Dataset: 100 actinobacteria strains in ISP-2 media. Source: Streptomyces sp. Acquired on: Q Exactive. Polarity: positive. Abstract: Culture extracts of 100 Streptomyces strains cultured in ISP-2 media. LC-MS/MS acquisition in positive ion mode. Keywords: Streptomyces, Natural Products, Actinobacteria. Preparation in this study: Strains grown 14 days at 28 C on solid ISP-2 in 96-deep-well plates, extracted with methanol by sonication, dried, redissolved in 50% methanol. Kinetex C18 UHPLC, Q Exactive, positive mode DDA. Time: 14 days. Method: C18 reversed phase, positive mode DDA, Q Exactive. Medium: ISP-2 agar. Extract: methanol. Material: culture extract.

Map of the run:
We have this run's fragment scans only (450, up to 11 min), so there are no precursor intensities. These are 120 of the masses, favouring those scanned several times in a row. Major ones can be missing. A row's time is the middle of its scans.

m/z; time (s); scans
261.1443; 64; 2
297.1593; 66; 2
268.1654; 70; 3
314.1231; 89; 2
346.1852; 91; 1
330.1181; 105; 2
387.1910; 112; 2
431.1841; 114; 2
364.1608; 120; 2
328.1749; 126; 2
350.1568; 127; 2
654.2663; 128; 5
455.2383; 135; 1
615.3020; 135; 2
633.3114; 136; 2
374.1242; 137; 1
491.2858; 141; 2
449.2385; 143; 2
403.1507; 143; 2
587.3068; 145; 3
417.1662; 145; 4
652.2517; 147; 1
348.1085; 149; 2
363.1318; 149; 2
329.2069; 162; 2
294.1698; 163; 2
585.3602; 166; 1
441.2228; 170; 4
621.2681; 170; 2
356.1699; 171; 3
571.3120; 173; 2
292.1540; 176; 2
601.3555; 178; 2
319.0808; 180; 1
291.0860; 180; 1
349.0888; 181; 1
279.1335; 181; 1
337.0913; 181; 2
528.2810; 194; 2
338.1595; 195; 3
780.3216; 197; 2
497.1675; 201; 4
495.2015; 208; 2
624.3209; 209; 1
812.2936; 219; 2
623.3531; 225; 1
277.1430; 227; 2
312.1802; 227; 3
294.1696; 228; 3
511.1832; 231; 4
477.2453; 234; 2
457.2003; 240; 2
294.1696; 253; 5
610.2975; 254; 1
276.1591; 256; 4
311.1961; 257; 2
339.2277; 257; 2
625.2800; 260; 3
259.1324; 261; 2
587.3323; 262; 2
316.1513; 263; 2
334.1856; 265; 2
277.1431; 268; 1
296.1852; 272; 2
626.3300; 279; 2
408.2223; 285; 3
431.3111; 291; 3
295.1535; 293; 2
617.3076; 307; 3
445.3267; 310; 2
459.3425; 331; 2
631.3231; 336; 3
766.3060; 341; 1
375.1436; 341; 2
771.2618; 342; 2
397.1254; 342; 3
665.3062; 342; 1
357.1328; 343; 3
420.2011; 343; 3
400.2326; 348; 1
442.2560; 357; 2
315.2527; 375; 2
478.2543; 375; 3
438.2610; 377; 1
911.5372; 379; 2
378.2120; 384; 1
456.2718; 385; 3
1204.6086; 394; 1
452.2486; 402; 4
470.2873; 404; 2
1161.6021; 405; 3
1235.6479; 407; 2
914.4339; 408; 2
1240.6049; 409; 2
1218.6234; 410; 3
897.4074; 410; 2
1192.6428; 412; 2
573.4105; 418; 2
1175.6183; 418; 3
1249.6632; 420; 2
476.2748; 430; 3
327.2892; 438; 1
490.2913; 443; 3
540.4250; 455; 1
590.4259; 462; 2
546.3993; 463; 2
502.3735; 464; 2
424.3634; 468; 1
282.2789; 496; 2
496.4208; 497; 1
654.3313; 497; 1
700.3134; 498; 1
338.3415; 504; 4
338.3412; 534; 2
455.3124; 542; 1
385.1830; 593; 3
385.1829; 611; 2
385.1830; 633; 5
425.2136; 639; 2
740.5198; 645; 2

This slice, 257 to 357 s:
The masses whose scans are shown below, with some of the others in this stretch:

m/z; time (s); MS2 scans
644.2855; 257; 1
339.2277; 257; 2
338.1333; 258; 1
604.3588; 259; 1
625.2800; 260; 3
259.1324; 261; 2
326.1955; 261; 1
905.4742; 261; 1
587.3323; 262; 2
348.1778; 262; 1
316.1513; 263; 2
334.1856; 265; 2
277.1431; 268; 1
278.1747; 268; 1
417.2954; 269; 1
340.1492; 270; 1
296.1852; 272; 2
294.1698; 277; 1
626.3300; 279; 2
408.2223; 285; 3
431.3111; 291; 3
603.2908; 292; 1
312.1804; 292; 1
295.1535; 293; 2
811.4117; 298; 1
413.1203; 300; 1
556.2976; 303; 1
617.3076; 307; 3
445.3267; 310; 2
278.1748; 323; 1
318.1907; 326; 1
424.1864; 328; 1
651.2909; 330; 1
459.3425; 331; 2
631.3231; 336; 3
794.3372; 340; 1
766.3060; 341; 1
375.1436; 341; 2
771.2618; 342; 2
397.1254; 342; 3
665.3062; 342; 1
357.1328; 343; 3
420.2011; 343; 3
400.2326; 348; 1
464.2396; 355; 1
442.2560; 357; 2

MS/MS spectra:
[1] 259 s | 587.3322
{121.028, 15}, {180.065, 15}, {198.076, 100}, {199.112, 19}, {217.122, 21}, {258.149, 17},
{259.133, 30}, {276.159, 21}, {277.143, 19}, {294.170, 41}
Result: Ion formula probably C32H47N2O8+. (p = 0.82).
Chance of each structure for C16H23NO4 [2M+H]+: 14% Streptimidone, C=CC(C)=CC(C)C(=O)CC(O)CC1CC(=O)NC(=O)C1 | 86% not listed
Peaks: 121.028 = C7H5O2+ | 180.065 = C9H10NO3+ | 198.076 = C9H12NO4+ | 199.112 = C14H15O+ | 217.122 = C14H17O2+ | 258.149 = C16H20NO2+ | 259.133 = C16H19O3+ | 276.159 = C16H22NO3+ | 277.143 = C16H21O4+ | 294.170 = C16H24NO4+

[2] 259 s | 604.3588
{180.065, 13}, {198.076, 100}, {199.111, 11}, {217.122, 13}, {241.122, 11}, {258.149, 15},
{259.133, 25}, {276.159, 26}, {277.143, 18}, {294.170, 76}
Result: Ion formula probably C32H50N3O8+. Another ion of the same compound would help confirm this. (p = 0.86).
Peaks: 180.065 = C9H10NO3+ | 198.076 = C9H12NO4+ | 199.111 = C14H15O+ | 217.122 = C14H17O2+ | 241.122 = C16H17O2+ | 258.149 = C16H20NO2+ | 259.133 = C16H19O3+ | 276.159 = C16H22NO3+ | 277.143 = C16H21O4+ | 294.170 = C16H24NO4+

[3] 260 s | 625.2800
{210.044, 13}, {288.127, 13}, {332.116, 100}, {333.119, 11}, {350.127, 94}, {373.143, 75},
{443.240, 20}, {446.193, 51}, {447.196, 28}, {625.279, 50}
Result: Ranked ion formulas (unconfirmed): C30H45N2O10S+ 0.19. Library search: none.

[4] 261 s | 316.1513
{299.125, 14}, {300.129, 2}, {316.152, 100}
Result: Ion formula C16H23NNaO4+; adduct and structure open. (p = 0.95).
Peaks: 299.125 = C16H20NaO4+ loss of NH3 | 316.152 = precursor

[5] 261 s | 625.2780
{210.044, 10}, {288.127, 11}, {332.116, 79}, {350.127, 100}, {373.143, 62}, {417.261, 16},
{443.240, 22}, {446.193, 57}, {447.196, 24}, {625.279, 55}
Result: Ranked ion formulas (unconfirmed): C30H45N2O10S+ 0.19. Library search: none.

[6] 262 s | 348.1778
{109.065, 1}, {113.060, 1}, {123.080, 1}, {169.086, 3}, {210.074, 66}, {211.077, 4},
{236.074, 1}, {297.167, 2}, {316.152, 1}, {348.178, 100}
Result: Ion formula probably C17H27NNaO5+. (p = 0.66).
Peaks: 210.074 = C8H13NNaO4+ | 348.178 = precursor

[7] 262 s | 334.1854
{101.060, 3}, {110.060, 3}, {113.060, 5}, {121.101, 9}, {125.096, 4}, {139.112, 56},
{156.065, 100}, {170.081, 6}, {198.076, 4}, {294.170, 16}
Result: Ion formula probably C15H28NO7+. This scan alone may not settle the call. (p = 0.83).
Peaks: 113.060 = C6H9O2+ | 121.101 = C9H13+ | 125.096 = C8H13O+ | 139.112 = C9H15O+ | 156.065 = C7H10NO3+ | 170.081 = C8H12NO3+

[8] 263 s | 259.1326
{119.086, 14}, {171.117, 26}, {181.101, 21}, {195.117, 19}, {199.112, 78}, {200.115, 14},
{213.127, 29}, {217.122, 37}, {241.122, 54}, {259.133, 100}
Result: Ion formula C16H19O3+; adduct and structure open. (p = 1.00).
Peaks: 119.086 = C9H11+ | 171.117 = C13H15+ loss of C3H4O3 | 181.101 = C14H13+ loss of C2H6O3 | 195.117 = C15H15+ loss of CH2O2 + H2O | 199.112 = C14H15O+ loss of C2H4O2 | 213.127 = C15H17O+ loss of CH2O2 | 217.122 = C14H17O2+ loss of C2H2O | 241.122 = C16H17O2+ loss of H2O | 259.133 = precursor

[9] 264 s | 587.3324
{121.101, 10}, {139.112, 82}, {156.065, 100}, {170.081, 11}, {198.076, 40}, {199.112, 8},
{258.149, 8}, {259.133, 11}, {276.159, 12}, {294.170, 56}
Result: Ion formula probably C32H47N2O8+. (p = 0.87).
Peaks: 121.101 = C9H13+ | 139.112 = C9H15O+ | 156.065 = C7H10NO3+ | 170.081 = C8H12NO3+ | 198.076 = C9H12NO4+ | 199.112 = C14H15O+ | 258.149 = C16H20NO2+ | 259.133 = C16H19O3+ | 276.159 = C16H22NO3+ | 294.170 = C16H24NO4+

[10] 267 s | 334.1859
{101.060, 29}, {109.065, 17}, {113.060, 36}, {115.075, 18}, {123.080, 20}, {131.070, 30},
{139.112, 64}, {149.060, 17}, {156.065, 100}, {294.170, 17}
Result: Ion formula probably C15H28NO7+. This scan alone may not settle the call. (p = 0.85).
Peaks: 101.060 = C5H9O2+ | 109.065 = C7H9O+ | 113.060 = C6H9O2+ | 115.075 = C6H11O2+ | 123.080 = C8H11O+ | 131.070 = C6H11O3+ | 139.112 = C9H15O+ | 149.060 = C9H9O2+ | 156.065 = C7H10NO3+

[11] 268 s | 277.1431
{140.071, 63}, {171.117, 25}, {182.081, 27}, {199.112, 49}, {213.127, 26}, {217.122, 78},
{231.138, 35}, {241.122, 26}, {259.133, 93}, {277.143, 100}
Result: Ion C16H21O4+, likely [M+H]+ of C16H20O4; structure open. (p = 0.81).
Peaks: 171.117 = C13H15+ | 199.112 = C14H15O+ loss of C2H6O3 | 213.127 = C15H17O+ loss of CH2O2 + H2O | 217.122 = C14H17O2+ loss of C2H4O2 | 231.138 = C15H19O2+ loss of CH2O2 | 241.122 = C16H17O2+ loss of 2 H2O | 259.133 = C16H19O3+ loss of H2O | 277.143 = precursor

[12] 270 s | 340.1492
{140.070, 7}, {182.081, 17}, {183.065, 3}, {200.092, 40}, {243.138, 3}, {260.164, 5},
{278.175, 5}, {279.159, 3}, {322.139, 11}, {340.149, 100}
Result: Precursor loses H2O to 322.139. Ranked ion formulas (unconfirmed): C15H22N3O6+ 0.31. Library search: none.

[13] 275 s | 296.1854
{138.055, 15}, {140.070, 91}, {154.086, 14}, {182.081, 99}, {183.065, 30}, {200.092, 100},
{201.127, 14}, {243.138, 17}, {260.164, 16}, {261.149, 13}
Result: Ion formula C16H26NO4+; adduct and structure open. (p = 1.00).
Peaks: 138.055 = C7H8NO2+ | 140.070 = C7H10NO2+ | 154.086 = C8H12NO2+ | 182.081 = C9H12NO3+ | 183.065 = C9H11O4+ | 200.092 = C9H14NO4+ loss of C7H12 | 201.127 = C14H17O+ | 243.138 = C16H19O2+ loss of 2 H2O + NH3 | 260.164 = C16H22NO2+ loss of 2 H2O | 261.149 = C16H21O3+ loss of H2O + NH3

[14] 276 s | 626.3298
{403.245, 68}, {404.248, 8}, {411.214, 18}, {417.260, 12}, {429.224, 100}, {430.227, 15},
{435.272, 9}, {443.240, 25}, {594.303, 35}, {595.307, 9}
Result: Ion formula probably C31H44N7O7+. Another ion of the same compound would help confirm this. (p = 0.60).
Peaks: 429.224 = C21H29N6O4+ | 435.272 = C21H35N6O4+ | 443.240 = C22H31N6O4+ | 594.303 = C30H40N7O6+ loss of CH4O

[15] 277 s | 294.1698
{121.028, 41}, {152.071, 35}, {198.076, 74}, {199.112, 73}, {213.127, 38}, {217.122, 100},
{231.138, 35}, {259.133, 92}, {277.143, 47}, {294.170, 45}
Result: Ion formula C16H24NO4+; adduct and structure open. (p = 1.00).
Peaks: 121.028 = C7H5O2+ | 152.071 = C8H10NO2+ | 198.076 = C9H12NO4+ loss of C7H12 | 199.112 = C14H15O+ | 213.127 = C15H17O+ | 217.122 = C14H17O2+ loss of C2H7NO2 | 231.138 = C15H19O2+ loss of CH5NO2 | 259.133 = C16H19O3+ loss of H2O + NH3 | 277.143 = C16H21O4+ loss of NH3 | 294.170 = precursor

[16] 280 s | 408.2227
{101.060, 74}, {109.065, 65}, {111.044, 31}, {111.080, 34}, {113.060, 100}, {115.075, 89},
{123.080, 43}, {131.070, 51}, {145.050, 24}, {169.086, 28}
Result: Ion C18H34NO9+, likely [M+NH4]+ of C18H30O9; structure open. (p = 0.76).
Peaks: 101.060 = C5H9O2+ | 109.065 = C7H9O+ | 111.044 = C6H7O2+ | 111.080 = C7H11O+ | 113.060 = C6H9O2+ | 115.075 = C6H11O2+ | 123.080 = C8H11O+ | 131.070 = C6H11O3+ | 145.050 = C6H9O4+ | 169.086 = C9H13O3+

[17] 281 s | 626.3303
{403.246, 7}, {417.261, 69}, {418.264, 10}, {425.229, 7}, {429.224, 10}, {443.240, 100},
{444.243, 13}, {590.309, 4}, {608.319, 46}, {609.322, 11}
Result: Ion formula probably C31H44N7O7+. Another ion of the same compound would help confirm this. (p = 0.65).
Peaks: 429.224 = C21H29N6O4+ | 443.240 = C22H31N6O4+ | 590.309 = C31H40N7O5+ loss of 2 H2O | 608.319 = C31H42N7O6+ loss of H2O

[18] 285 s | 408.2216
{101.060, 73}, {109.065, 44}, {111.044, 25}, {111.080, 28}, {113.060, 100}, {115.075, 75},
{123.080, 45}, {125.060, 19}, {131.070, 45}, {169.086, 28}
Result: Ion C18H34NO9+, likely [M+NH4]+ of C18H30O9; structure open. (p = 0.76).
Peaks: 101.060 = C5H9O2+ | 109.065 = C7H9O+ | 111.044 = C6H7O2+ | 111.080 = C7H11O+ | 113.060 = C6H9O2+ | 115.075 = C6H11O2+ | 123.080 = C8H11O+ | 125.060 = C7H9O2+ | 131.070 = C6H11O3+ | 169.086 = C9H13O3+

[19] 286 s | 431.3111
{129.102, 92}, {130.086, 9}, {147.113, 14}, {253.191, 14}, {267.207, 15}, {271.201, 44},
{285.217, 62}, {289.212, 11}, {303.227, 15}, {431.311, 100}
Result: Ion C22H43N2O6+, likely [M+H]+ of C22H42N2O6; structure open. (p = 0.97).
Peaks: 129.102 = C6H13N2O+ | 130.086 = C6H12NO2+ | 147.113 = C6H15N2O2+ | 253.191 = C14H25N2O2+ | 267.207 = C15H27N2O2+ | 271.201 = C14H27N2O3+ | 285.217 = C15H29N2O3+ | 289.212 = C14H29N2O4+ | 303.227 = C15H31N2O4+ | 431.311 = precursor

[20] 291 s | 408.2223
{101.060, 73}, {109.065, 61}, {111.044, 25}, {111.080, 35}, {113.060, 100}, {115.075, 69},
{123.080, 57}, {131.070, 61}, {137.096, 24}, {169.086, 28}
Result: Ion C18H34NO9+, likely [M+NH4]+ of C18H30O9; structure open. (p = 0.76).
Peaks: 101.060 = C5H9O2+ | 109.065 = C7H9O+ | 111.044 = C6H7O2+ | 111.080 = C7H11O+ | 113.060 = C6H9O2+ | 115.075 = C6H11O2+ | 123.080 = C8H11O+ | 131.070 = C6H11O3+ | 137.096 = C9H13O+ | 169.086 = C9H13O3+

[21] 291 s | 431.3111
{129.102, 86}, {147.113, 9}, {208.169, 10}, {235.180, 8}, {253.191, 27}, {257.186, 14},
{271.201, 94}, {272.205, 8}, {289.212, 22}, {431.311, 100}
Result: Ion C22H43N2O6+, likely [M+H]+ of C22H42N2O6; structure open. (p = 1.00). Likely class: Carboxylic acids and derivatives.
Peaks: 129.102 = C6H13N2O+ | 147.113 = C6H15N2O2+ | 208.169 = C13H22NO+ | 235.180 = C14H23N2O+ | 253.191 = C14H25N2O2+ | 257.186 = C13H25N2O3+ | 271.201 = C14H27N2O3+ | 289.212 = C14H29N2O4+ | 431.311 = precursor

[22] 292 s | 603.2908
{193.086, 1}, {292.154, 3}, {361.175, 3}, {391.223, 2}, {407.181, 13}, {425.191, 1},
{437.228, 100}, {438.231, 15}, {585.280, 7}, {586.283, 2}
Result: Ranked ion formulas (unconfirmed): C31H43N2O10+ 0.52. Top candidate: [M+H]+ of C31H42N2O10. Under C31H43N2O10+: fragments: 585.280 C31H41N2O9+, 437.228 C22H33N2O7+, 407.181 C20H27N2O7+. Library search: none.

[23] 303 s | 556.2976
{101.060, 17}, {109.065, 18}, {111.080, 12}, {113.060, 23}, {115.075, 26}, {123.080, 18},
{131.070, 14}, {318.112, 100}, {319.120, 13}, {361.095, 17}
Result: Fragments with one fitting formula: 115.075 C6H11O2+. No confident formula. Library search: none.

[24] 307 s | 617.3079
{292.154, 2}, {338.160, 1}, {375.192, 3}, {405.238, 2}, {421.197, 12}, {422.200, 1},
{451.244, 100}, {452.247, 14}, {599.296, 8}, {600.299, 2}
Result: Ranked ion formulas (unconfirmed): C32H45N2O10+ 0.34; C33H49N2O5S2+ 0.09. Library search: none.

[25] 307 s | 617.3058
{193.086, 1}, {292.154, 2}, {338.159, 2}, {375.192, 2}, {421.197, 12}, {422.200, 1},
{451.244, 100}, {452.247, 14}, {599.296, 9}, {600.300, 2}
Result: Ranked ion formulas (unconfirmed): C32H45N2O10+ 0.39. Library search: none.

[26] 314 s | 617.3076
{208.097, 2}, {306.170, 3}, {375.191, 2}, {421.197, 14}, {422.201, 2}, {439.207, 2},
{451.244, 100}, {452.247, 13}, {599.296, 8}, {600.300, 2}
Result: Ranked ion formulas (unconfirmed): C32H45N2O10+ 0.50. Top candidate: [M+H]+ of C32H44N2O10. Under C32H45N2O10+: assigned product ions: 599.296 C32H43N2O9+, 451.244 C23H35N2O7+, 421.197 C21H29N2O7+. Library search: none.

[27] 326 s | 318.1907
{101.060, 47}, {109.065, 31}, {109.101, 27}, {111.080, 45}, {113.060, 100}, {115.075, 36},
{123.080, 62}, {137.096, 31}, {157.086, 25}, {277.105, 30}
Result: Ion C15H28NO6+, likely [M+NH4]+ of C15H24O6; structure open. (p = 0.86).
Peaks: 101.060 = C5H9O2+ | 109.065 = C7H9O+ | 109.101 = C8H13+ | 111.080 = C7H11O+ | 113.060 = C6H9O2+ | 115.075 = C6H11O2+ | 123.080 = C8H11O+ | 137.096 = C9H13O+ | 157.086 = C8H13O3+

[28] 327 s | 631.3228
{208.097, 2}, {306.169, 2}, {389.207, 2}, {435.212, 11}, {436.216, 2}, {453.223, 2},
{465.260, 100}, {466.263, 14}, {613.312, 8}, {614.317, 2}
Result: Ranked ion formulas (unconfirmed): C33H47N2O10+ 0.44. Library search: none.

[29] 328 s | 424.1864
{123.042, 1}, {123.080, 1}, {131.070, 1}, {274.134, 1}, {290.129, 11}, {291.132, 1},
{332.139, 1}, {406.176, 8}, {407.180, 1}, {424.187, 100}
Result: Ion formula probably C23H26N3O5+. (p = 0.66).
Peaks: 123.080 = C8H11O+ | 131.070 = C6H11O3+ | 274.134 = C18H16N3+ | 290.129 = C18H16N3O+ | 332.139 = C20H18N3O2+ loss of C3H8O3 | 406.176 = C23H24N3O4+ loss of H2O | 424.187 = precursor

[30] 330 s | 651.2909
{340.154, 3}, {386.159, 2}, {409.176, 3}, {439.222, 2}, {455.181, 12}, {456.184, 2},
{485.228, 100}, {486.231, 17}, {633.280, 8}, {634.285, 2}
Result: Ranked ion formulas (unconfirmed): C35H43N2O10+ 0.40. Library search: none.

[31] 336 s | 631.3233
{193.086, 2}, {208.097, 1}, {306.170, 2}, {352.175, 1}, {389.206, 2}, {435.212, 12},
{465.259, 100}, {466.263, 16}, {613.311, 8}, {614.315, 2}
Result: Ranked ion formulas (unconfirmed): C33H47N2O10+ 0.30. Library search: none.

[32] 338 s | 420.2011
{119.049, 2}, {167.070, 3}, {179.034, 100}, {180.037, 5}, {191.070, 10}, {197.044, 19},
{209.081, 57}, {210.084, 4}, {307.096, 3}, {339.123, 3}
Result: Ion C22H30NO7+, likely [M+NH4]+ of C22H26O7; structure open. (p = 0.74).
Peaks: 179.034 = C9H7O4+ | 191.070 = C11H11O3+ | 197.044 = C9H9O5+ | 209.081 = C11H13O4+

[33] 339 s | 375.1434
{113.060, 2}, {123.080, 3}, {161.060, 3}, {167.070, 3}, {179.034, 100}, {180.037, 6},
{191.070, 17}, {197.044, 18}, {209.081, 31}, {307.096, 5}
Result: Ion C20H23O7+, likely [M+H]+ of C20H22O7; structure open. (p = 0.81).
Peaks: 179.034 = C9H7O4+ | 191.070 = C11H11O3+ | 197.044 = C9H9O5+ | 209.081 = C11H13O4+ | 307.096 = C19H15O4+

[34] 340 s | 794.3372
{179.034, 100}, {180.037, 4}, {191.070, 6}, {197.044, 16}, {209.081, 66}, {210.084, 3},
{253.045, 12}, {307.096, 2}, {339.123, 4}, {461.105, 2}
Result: Ion formula probably C42H52NO14+. (p = 0.53).
Peaks: 179.034 = C9H7O4+ | 191.070 = C11H11O3+ | 197.044 = C9H9O5+ | 209.081 = C11H13O4+ | 339.123 = C20H19O5+

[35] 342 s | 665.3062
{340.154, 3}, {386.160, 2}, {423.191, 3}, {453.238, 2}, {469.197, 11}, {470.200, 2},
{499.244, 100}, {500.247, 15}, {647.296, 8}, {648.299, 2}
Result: Ranked ion formulas (unconfirmed): C36H45N2O10+ 0.39. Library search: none.

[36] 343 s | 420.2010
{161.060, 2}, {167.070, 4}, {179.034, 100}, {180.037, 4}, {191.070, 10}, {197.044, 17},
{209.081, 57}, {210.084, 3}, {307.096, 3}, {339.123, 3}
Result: Ion C22H30NO7+, likely [M+NH4]+ of C22H26O7; structure open. (p = 0.74).
Peaks: 179.034 = C9H7O4+ | 191.070 = C11H11O3+ | 197.044 = C9H9O5+ | 209.081 = C11H13O4+

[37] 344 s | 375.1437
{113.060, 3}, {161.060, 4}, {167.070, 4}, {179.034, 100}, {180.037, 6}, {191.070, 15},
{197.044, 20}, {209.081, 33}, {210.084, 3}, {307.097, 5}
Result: Ion C20H23O7+, likely [M+H]+ of C20H22O7; structure open. (p = 0.81).
Peaks: 179.034 = C9H7O4+ | 191.070 = C11H11O3+ | 197.044 = C9H9O5+ | 209.081 = C11H13O4+ | 307.097 = C19H15O4+

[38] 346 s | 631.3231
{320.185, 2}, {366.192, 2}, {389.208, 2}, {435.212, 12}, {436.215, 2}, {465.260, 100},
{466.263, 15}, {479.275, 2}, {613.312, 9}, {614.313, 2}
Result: Ranked ion formulas (unconfirmed): C33H47N2O10+ 0.70. Top candidate: [M+H]+ of C33H46N2O10. Under C33H47N2O10+: peaks explained: 613.312 C33H45N2O9+, 465.260 C24H37N2O7+, 435.212 C22H31N2O7+. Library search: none.

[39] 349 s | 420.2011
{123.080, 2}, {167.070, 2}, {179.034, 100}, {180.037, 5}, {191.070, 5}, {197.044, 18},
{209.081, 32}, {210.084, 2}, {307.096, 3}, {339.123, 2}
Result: Ion C22H30NO7+, likely [M+NH4]+ of C22H26O7; structure open. (p = 0.74).
Peaks: 179.034 = C9H7O4+ | 191.070 = C11H11O3+ | 197.044 = C9H9O5+ | 209.081 = C11H13O4+

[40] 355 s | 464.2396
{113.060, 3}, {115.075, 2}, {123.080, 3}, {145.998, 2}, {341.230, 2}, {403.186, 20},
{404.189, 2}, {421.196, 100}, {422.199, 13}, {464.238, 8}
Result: Tentatively the lipid LPE 14:0;O (C19H40NO8P, [M+Na]+). Another ion of the same compound would help confirm this. (p = 0.72).
Peaks: 403.186 = C17H33NaO7P+ loss of C2H7NO | 421.196 = C17H35NaO8P+ loss of C2H5N | 464.238 = precursor

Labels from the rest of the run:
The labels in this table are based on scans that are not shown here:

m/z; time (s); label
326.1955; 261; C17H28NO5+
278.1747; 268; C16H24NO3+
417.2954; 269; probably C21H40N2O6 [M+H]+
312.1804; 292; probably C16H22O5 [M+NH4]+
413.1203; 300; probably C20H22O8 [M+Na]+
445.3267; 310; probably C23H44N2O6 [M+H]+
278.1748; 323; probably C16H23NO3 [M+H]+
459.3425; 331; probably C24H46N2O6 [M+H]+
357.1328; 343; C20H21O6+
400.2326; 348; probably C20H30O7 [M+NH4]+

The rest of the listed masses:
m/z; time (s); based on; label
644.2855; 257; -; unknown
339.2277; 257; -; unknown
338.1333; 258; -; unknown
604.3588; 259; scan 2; tentatively C32H50N3O8+
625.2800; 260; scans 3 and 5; unknown
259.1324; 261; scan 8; C16H19O3+
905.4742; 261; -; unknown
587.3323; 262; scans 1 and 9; tentatively C32H47N2O8+
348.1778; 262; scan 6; tentatively C17H27NNaO5+
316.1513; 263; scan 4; C16H23NNaO4+
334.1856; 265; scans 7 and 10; tentatively C15H28NO7+
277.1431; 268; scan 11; probably C16H20O4 [M+H]+
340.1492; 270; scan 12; unknown
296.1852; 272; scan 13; C16H26NO4+
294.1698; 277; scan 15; C16H24NO4+
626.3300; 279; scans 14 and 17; tentatively C31H44N7O7+
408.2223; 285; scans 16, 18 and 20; probably C18H30O9 [M+NH4]+
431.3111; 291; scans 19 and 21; probably C22H42N2O6 [M+H]+
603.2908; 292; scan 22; unknown
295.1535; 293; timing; probably [M+H]+ of the molecule that gives 312.1804 (C16H22O5)
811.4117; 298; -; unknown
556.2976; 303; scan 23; unknown
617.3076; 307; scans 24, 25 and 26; unknown
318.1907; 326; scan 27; probably C15H24O6 [M+NH4]+
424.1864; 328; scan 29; tentatively C23H26N3O5+
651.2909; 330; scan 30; unknown
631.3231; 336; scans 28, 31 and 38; unknown
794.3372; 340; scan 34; tentatively C42H52NO14+
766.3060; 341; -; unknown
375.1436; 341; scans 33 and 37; probably C20H22O7 [M+H]+
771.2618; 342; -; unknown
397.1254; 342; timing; probably [M+Na]+ of the molecule that gives 375.1436 (C20H22O7)
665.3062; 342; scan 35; unknown
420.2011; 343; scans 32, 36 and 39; probably C22H26O7 [M+NH4]+
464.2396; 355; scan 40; tentatively LPE 14:0;O, C19H40NO8P [M+Na]+
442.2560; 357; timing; probably [M+H]+ of the molecule that gives 464.2396 (tentatively LPE 14:0;O)

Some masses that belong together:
- At 292 s, 2 masses probably come from one molecule, C16H22O5: 312.1804 [M+NH4]+ and 295.1535 [M+H]+.
- At 341 s, 2 masses probably come from one molecule, C20H22O7: 375.1436 [M+H]+ and 397.1254 [M+Na]+.
- At 355 s, 2 masses probably come from one molecule, tentatively LPE 14:0;O (C19H40NO8P): 464.2396 [M+Na]+ and 442.2560 [M+H]+.